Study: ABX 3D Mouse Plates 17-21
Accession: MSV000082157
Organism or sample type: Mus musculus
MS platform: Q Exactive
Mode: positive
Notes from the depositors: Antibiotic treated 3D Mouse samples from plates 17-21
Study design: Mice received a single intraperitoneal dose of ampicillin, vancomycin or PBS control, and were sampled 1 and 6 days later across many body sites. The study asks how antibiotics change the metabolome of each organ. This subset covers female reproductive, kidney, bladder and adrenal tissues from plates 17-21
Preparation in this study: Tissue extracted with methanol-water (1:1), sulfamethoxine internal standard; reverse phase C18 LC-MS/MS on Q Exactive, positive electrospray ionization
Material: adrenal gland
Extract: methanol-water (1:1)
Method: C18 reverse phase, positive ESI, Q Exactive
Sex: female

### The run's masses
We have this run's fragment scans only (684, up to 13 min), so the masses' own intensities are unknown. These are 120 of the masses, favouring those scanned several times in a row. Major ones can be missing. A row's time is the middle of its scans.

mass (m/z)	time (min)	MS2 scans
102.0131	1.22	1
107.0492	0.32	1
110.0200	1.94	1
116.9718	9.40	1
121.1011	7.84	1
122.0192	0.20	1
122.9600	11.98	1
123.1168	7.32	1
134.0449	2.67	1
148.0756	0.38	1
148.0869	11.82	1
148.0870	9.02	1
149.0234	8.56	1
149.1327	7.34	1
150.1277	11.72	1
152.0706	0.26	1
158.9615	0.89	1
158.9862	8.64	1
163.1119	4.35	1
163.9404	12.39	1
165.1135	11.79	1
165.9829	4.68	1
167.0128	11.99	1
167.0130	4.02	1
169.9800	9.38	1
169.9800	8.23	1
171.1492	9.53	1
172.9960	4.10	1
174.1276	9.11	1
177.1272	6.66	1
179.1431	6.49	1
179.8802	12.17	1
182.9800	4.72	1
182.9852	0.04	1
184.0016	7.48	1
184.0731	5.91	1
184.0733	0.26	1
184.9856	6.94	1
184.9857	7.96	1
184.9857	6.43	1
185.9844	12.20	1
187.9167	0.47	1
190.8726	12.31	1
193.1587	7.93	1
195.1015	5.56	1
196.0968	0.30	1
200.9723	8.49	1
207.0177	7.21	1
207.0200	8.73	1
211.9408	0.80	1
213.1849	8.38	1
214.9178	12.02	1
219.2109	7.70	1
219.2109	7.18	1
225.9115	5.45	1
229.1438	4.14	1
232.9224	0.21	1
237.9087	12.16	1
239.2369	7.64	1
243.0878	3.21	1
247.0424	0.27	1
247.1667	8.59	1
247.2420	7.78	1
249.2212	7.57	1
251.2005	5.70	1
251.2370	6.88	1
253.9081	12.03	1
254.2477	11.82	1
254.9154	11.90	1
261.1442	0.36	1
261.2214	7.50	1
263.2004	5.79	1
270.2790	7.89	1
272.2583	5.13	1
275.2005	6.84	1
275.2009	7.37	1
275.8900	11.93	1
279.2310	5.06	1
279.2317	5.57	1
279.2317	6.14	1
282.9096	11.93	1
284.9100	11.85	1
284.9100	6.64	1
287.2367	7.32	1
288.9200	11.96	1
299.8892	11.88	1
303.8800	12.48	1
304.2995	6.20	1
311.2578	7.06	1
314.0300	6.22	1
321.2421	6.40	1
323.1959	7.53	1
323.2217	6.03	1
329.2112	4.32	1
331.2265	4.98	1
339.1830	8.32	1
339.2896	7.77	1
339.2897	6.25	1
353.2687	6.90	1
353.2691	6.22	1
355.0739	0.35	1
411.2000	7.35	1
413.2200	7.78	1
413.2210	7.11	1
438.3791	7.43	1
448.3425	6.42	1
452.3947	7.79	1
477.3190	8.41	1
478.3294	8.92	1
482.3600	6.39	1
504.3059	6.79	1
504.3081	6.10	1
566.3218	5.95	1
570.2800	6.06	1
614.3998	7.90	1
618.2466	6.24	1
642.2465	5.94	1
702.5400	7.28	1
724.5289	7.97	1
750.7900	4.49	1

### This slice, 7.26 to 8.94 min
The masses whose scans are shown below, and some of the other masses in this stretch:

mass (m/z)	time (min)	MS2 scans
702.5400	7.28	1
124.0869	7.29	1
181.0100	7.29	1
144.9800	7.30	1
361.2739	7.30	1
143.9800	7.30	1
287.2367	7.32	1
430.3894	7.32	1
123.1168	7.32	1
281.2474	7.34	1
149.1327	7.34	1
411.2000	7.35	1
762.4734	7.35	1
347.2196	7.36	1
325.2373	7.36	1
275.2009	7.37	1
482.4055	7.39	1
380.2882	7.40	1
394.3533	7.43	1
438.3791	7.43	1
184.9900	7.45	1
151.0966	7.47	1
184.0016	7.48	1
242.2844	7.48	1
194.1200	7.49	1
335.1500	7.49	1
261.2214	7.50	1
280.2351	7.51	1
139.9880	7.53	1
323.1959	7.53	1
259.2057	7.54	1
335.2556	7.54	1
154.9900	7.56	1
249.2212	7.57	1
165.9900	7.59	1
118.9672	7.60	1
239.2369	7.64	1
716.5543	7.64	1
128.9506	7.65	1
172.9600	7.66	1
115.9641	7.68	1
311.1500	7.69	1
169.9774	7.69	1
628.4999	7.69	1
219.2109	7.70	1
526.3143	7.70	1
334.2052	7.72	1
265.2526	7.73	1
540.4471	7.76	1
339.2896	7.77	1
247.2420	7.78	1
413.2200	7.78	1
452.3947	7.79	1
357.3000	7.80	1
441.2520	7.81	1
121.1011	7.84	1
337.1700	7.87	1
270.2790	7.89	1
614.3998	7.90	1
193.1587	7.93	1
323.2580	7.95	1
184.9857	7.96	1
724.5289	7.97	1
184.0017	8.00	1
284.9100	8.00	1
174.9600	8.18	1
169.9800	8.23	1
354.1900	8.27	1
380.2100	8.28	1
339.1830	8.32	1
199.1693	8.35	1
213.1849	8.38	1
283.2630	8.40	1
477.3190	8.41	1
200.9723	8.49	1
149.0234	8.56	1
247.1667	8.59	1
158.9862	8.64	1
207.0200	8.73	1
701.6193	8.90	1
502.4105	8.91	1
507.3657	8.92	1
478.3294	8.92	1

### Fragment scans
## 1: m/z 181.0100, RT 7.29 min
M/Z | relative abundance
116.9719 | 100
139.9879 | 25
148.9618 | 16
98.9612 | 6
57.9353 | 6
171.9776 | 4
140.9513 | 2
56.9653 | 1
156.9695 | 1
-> Reads as inorganic or metal-containing ion.

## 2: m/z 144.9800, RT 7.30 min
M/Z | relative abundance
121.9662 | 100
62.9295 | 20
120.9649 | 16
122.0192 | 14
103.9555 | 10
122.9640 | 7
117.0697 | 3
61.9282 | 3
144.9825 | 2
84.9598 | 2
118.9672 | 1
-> Reads as inorganic or metal-containing ion.

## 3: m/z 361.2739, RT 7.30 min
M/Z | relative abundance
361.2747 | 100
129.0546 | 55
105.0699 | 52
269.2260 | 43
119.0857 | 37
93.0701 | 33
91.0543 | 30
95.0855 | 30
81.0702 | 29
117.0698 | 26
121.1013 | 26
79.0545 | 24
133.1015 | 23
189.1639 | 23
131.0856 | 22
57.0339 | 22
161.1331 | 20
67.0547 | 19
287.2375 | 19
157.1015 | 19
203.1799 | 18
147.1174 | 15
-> Probably MG 20:4, C23H38O4, as [M+H-H2O]+.

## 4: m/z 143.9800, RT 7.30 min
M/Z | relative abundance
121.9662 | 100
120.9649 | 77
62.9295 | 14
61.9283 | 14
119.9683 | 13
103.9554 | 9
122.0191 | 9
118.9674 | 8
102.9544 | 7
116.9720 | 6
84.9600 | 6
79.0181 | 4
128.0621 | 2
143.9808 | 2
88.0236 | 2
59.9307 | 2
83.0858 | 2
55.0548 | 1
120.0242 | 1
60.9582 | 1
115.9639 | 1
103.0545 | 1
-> Reads as inorganic or metal-containing ion.

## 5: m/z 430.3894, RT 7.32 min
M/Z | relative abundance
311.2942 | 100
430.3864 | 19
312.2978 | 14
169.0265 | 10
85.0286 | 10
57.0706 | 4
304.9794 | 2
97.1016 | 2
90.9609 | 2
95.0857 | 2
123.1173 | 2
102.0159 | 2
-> Tentative composition C25H52NO4+.
Structure candidates for C25H52NO4 [M]+, most likely first:
- bis(2-hydroxyethyl)-methyl-(2-octadecanoyloxyethyl)azanium, CCCCCCCCCCCCCCCCCC(=O)OCC[N+](C)(CCO)CCO 0.45
- not listed 0.55

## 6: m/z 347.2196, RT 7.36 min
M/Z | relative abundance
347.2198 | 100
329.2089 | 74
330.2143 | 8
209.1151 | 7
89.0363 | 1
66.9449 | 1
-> Ion C19H32NaO4+, likely [M+Na]+ of C19H32O4; structure open.

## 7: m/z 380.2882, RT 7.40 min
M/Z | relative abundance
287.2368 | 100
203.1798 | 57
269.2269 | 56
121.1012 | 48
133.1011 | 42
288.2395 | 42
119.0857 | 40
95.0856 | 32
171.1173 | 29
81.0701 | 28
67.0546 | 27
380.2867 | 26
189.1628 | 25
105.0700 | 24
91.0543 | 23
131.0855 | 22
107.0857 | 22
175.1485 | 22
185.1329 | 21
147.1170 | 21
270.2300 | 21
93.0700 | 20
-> A weak lead: MG 20:4, C23H38O4, [M+H]+. The selected precursor is its M+1 isotope peak.

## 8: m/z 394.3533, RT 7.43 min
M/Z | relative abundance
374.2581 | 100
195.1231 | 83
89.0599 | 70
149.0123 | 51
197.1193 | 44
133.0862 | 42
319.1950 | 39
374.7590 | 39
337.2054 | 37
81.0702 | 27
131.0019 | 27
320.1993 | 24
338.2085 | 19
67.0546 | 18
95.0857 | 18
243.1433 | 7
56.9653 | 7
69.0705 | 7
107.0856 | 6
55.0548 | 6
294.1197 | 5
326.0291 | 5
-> Ion formula C21H48NO5+; adduct and structure open. A better scan would help confirm this. Much of the strong signal is not assigned to this ion.

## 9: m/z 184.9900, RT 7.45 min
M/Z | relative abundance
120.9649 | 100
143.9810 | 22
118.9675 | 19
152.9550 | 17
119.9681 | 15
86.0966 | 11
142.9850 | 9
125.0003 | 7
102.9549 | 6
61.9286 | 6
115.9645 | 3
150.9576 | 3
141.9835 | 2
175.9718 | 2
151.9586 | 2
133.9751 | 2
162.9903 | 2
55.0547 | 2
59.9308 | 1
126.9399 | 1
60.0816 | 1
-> Reads as inorganic or metal-containing ion.

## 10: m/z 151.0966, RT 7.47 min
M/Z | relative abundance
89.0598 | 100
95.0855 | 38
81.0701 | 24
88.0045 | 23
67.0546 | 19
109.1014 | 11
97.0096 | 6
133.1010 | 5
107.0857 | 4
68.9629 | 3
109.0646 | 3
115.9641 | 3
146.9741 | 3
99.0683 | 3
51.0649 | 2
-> Likely Triethylene glycol, OCCOCCOCCO (C6H14O4, [M+H]+).
Structure candidates for C6H14O4 [M+H]+, most likely first:
- Triethylene glycol, OCCOCCOCCO 0.79
- not listed 0.21

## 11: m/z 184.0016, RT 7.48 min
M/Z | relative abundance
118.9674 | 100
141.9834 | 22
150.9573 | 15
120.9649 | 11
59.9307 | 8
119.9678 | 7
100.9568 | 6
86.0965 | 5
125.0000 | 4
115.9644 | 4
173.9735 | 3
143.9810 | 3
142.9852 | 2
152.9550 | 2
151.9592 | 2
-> Reads as inorganic or metal-containing ion.

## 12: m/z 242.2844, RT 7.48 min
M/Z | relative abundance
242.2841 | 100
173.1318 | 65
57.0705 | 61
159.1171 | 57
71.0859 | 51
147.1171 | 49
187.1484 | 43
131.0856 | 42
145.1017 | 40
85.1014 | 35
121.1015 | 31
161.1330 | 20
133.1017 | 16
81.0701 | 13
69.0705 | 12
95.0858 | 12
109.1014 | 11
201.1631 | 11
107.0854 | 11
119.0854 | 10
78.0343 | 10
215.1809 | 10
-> Ion formula C16H36N+; adduct and structure open.

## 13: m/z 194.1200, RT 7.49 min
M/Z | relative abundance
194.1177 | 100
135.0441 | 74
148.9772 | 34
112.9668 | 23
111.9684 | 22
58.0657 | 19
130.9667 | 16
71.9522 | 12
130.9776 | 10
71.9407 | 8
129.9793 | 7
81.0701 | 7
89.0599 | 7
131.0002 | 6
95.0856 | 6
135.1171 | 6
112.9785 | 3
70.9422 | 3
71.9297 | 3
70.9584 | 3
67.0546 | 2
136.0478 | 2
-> Ion C11H16NO2+, likely [M+H]+ of C11H15NO2; structure open.

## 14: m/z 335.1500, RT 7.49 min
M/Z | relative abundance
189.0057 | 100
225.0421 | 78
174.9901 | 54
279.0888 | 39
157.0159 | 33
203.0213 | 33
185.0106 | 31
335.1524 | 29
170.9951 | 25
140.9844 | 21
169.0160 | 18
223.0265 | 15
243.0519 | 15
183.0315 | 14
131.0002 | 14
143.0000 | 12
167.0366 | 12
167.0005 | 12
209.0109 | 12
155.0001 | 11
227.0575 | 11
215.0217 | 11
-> Likely nickel adduct ion: NiC16H27N3O+.

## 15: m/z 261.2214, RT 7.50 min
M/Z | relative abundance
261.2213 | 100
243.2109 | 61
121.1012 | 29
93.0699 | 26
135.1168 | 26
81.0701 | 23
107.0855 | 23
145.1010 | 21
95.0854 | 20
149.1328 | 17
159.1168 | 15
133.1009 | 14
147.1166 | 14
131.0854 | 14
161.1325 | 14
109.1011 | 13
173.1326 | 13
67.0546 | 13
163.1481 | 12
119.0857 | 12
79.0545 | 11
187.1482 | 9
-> A weak lead: FA 18:3, C18H30O2, [M+H-H2O]+.

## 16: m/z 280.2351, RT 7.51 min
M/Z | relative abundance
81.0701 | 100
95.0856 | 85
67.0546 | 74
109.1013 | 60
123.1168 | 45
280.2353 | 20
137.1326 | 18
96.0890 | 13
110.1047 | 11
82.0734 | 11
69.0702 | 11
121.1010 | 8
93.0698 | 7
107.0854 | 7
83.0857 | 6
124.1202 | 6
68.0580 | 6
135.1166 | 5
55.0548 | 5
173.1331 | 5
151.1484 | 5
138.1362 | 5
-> Ion formula C18H31O2+; adduct and structure open. Class: Fatty Acyls. The selected precursor is its M+1 isotope peak.

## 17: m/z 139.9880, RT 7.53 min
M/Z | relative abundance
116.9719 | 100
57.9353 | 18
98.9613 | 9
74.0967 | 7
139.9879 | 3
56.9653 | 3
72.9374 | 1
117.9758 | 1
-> Reads as inorganic or metal-containing ion. A better scan would help confirm this.

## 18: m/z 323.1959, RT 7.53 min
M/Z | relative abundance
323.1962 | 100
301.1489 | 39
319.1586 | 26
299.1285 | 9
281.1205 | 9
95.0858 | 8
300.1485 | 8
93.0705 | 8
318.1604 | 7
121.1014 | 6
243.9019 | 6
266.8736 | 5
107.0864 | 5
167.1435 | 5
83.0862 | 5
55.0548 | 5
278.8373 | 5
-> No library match. No confident formula. Small ions: 167.1435 C11H19O+, 121.1014 C9H13+, 95.0858 C7H11+, 93.0705 C7H9+, 55.0548 C4H7+.

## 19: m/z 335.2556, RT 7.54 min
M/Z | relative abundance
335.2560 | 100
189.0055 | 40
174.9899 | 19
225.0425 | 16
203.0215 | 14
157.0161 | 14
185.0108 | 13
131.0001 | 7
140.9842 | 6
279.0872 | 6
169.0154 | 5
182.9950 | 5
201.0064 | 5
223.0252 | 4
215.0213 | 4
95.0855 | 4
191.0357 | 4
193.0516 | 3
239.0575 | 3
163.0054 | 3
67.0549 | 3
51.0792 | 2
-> Ion formula C19H36NaO3+; adduct and structure open. Another ion of the same compound would help confirm this. Much of the strong signal is not assigned to this ion.

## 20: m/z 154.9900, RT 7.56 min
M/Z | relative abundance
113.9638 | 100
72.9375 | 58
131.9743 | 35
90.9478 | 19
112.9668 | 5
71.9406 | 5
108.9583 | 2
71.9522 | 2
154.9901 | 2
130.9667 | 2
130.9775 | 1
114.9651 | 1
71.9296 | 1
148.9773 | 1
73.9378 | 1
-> Reads as inorganic or metal-containing ion.

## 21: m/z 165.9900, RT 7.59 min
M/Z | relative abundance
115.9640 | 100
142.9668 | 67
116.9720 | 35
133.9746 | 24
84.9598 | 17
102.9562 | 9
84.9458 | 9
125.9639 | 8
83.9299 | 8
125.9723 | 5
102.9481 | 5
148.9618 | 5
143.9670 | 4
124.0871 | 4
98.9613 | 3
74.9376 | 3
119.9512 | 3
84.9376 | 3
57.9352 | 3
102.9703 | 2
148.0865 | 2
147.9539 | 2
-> Reads as inorganic or metal-containing ion.

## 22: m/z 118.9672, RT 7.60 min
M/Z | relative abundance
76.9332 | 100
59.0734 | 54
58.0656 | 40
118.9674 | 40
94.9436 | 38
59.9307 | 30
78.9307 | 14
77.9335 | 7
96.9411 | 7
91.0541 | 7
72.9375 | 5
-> Reads as inorganic or metal-containing ion.

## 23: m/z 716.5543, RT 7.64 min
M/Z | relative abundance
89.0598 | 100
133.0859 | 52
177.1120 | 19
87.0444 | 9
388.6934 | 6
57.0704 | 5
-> Ion C36H78NO12+, likely [M+NH4]+ of C36H74O12; structure open. Class: Organooxygen compounds.
Structure candidates for C36H74O12 [M+NH4]+, most likely first:
- CCCCCCCCCCCCCCOCCOCCOCCOCCOCCOCCOCCOCCOCCOCCOCCO 0.46
- not listed 0.54

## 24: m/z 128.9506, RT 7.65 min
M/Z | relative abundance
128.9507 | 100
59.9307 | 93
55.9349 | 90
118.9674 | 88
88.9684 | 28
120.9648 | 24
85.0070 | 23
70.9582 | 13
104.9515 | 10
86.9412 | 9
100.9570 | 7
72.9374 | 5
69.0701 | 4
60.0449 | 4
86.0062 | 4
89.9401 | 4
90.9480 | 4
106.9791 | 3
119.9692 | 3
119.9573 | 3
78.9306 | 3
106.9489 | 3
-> Reads as inorganic or metal-containing ion.

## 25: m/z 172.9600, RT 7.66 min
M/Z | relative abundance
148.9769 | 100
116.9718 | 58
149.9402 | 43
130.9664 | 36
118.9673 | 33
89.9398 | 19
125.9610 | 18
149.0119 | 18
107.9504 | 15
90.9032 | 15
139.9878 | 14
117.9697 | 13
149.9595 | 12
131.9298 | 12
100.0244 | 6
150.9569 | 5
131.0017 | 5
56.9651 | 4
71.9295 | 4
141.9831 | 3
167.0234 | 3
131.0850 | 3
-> Reads as inorganic or metal-containing ion.

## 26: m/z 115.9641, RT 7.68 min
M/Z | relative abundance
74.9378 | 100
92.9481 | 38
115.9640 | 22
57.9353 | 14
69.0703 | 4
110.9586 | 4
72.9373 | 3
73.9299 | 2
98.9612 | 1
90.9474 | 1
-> Reads as inorganic or metal-containing ion.

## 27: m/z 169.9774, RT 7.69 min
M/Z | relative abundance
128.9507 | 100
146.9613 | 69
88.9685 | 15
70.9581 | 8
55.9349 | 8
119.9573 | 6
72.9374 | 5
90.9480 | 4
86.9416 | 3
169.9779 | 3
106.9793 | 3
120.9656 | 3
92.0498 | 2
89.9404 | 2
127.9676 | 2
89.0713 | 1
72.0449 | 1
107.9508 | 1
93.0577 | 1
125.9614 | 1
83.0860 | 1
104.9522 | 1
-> Reads as inorganic or metal-containing ion.

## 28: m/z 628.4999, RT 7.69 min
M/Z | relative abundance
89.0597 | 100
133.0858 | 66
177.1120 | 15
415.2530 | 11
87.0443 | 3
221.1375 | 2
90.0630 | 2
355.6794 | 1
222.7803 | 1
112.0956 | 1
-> [M+NH4]+ of C32H66O10; a weak lead is CCCCCCCCCCCCCCOCCOCCOCCOCCOCCOCCOCCOCCOCCO or something close to it. Class: Organooxygen compounds.

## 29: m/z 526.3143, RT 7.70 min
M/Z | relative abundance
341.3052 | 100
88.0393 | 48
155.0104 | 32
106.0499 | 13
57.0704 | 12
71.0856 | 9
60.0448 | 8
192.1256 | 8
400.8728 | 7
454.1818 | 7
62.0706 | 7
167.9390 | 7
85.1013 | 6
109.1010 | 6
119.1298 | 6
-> A weak lead: LPS 18:0, C24H48NO9P, [M+H]+.

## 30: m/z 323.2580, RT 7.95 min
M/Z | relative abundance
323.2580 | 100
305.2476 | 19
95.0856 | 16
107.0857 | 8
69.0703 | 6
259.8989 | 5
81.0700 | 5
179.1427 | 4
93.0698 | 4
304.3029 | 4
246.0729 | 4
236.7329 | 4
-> Ion formula C20H35O3+; adduct and structure open. Class: Hydroxy acids and derivatives.
Structure candidates for C20H34O3 [M+H]+, most likely first:
- CCCCCc1oc(CCCCCCCCC(=O)O)c(C)c1C 0.24
- 9-(5-hexyl-3-methylfuran-2-yl)nonanoic acid, CCCCCCc1cc(C)c(CCCCCCCCC(=O)O)o1 0.16
- 7-(5-heptyl-3,4-dimethylfuran-2-yl)heptanoic acid, CCCCCCCc1oc(CCCCCCC(=O)O)c(C)c1C 0.05
- CCCc1oc(CCCCCCCCCCC(=O)O)c(C)c1C 0.04
- 9-(5-heptylfuran-2-yl)nonanoic acid, CCCCCCCc1ccc(CCCCCCCCC(=O)O)o1 0.03
- not listed 0.48

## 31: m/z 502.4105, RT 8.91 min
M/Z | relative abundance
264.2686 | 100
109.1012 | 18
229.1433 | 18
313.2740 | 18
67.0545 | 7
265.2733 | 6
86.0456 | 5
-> Ion formula C28H56NO6+; adduct and structure open. Class: Glycerolipids.

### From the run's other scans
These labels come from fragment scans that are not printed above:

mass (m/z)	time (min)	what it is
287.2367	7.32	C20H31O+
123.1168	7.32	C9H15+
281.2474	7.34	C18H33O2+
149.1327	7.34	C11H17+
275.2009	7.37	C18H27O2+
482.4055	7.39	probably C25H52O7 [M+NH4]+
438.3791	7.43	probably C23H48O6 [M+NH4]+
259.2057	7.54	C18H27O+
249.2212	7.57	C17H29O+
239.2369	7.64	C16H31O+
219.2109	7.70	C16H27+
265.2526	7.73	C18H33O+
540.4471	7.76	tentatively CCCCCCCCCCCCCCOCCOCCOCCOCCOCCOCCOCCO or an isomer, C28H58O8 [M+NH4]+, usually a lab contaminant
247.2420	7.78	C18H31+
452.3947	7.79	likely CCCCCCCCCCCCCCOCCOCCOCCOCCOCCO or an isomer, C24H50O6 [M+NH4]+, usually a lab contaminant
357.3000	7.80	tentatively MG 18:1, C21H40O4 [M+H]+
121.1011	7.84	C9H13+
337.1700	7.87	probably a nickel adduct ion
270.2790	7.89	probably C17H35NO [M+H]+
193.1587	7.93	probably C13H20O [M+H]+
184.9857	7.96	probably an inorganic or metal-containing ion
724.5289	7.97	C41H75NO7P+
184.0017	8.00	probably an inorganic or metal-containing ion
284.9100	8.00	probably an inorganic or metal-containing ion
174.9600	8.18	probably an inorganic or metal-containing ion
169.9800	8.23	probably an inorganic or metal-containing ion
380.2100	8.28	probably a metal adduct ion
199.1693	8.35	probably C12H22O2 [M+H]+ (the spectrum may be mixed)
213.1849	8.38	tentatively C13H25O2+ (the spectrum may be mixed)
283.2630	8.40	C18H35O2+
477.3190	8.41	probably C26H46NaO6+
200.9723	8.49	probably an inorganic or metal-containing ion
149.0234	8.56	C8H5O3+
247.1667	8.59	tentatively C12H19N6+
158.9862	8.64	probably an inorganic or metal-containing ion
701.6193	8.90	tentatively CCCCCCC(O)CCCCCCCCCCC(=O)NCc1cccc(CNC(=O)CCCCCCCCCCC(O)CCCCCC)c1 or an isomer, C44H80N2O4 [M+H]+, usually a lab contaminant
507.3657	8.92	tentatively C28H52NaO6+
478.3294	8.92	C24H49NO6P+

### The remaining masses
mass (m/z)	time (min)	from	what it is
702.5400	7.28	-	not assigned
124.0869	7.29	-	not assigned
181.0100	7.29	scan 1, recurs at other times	probably an inorganic or metal-containing ion (perhaps background, or a peak's tail)
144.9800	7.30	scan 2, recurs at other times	probably an inorganic or metal-containing ion (perhaps background, or a peak's tail)
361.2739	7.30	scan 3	likely MG 20:4, C23H38O4 [M+H-H2O]+
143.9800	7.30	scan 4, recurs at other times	probably an inorganic or metal-containing ion (perhaps background, or a peak's tail)
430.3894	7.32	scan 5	tentatively C25H52NO4+
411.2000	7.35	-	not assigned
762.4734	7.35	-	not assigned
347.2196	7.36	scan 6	probably C19H32O4 [M+Na]+
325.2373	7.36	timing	probably [M+H]+ of the molecule that gives 347.2196 (C19H32O4)
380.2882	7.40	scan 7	perhaps an isotope peak of C23H39O4+
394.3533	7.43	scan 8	probably C21H48NO5+ (the spectrum may be mixed)
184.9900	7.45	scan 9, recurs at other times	probably an inorganic or metal-containing ion (perhaps background, or a peak's tail)
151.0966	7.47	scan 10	likely Triethylene glycol, C6H14O4 [M+H]+, usually a lab contaminant
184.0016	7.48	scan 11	probably an inorganic or metal-containing ion
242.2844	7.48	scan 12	probably C16H36N+
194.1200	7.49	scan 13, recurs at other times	probably C11H15NO2 [M+H]+ (perhaps background, or a peak's tail)
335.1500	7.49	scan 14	probably a nickel adduct ion
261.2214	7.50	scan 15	tentatively FA 18:3, C18H30O2 [M+H-H2O]+
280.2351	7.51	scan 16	perhaps an isotope peak of C18H31O2+
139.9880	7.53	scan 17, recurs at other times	probably an inorganic or metal-containing ion (perhaps background, or a peak's tail)
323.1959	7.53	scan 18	not assigned
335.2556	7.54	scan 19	probably C19H36NaO3+ (the spectrum may be mixed)
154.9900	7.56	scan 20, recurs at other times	probably an inorganic or metal-containing ion (perhaps background, or a peak's tail)
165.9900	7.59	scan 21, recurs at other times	probably an inorganic or metal-containing ion (perhaps background, or a peak's tail)
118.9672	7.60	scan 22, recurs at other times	probably an inorganic or metal-containing ion (perhaps background, or a peak's tail)
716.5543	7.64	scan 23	probably C36H74O12 [M+NH4]+, in a PEG-type series, so probably a contaminant
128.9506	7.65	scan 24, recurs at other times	probably an inorganic or metal-containing ion (perhaps background, or a peak's tail)
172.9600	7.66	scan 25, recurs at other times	probably an inorganic or metal-containing ion (perhaps background, or a peak's tail)
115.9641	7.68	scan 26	probably an inorganic or metal-containing ion
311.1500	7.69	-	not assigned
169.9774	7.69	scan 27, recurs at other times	probably an inorganic or metal-containing ion (perhaps background, or a peak's tail)
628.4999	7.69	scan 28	tentatively CCCCCCCCCCCCCCOCCOCCOCCOCCOCCOCCOCCOCCOCCO or an isomer, C32H66O10 [M+NH4]+, usually a lab contaminant
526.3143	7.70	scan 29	tentatively LPS 18:0, C24H48NO9P [M+H]+
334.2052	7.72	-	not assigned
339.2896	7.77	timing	probably [M+H-H2O]+ of the molecule that gives 357.3000 (tentatively MG 18:1)
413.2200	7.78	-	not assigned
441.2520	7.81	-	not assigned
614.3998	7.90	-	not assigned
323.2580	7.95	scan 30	C20H35O3+
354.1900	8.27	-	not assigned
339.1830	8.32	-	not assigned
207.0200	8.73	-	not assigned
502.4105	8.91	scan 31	C28H56NO6+

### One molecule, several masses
- At 7.36 min, 2 masses probably come from one molecule, C19H32O4: 347.2196 [M+Na]+ and 325.2373 [M+H]+.
- At 7.80 min, 2 masses probably come from one molecule, tentatively MG 18:1 (C21H40O4): 357.3000 [M+H]+ and 339.2896 [M+H-H2O]+.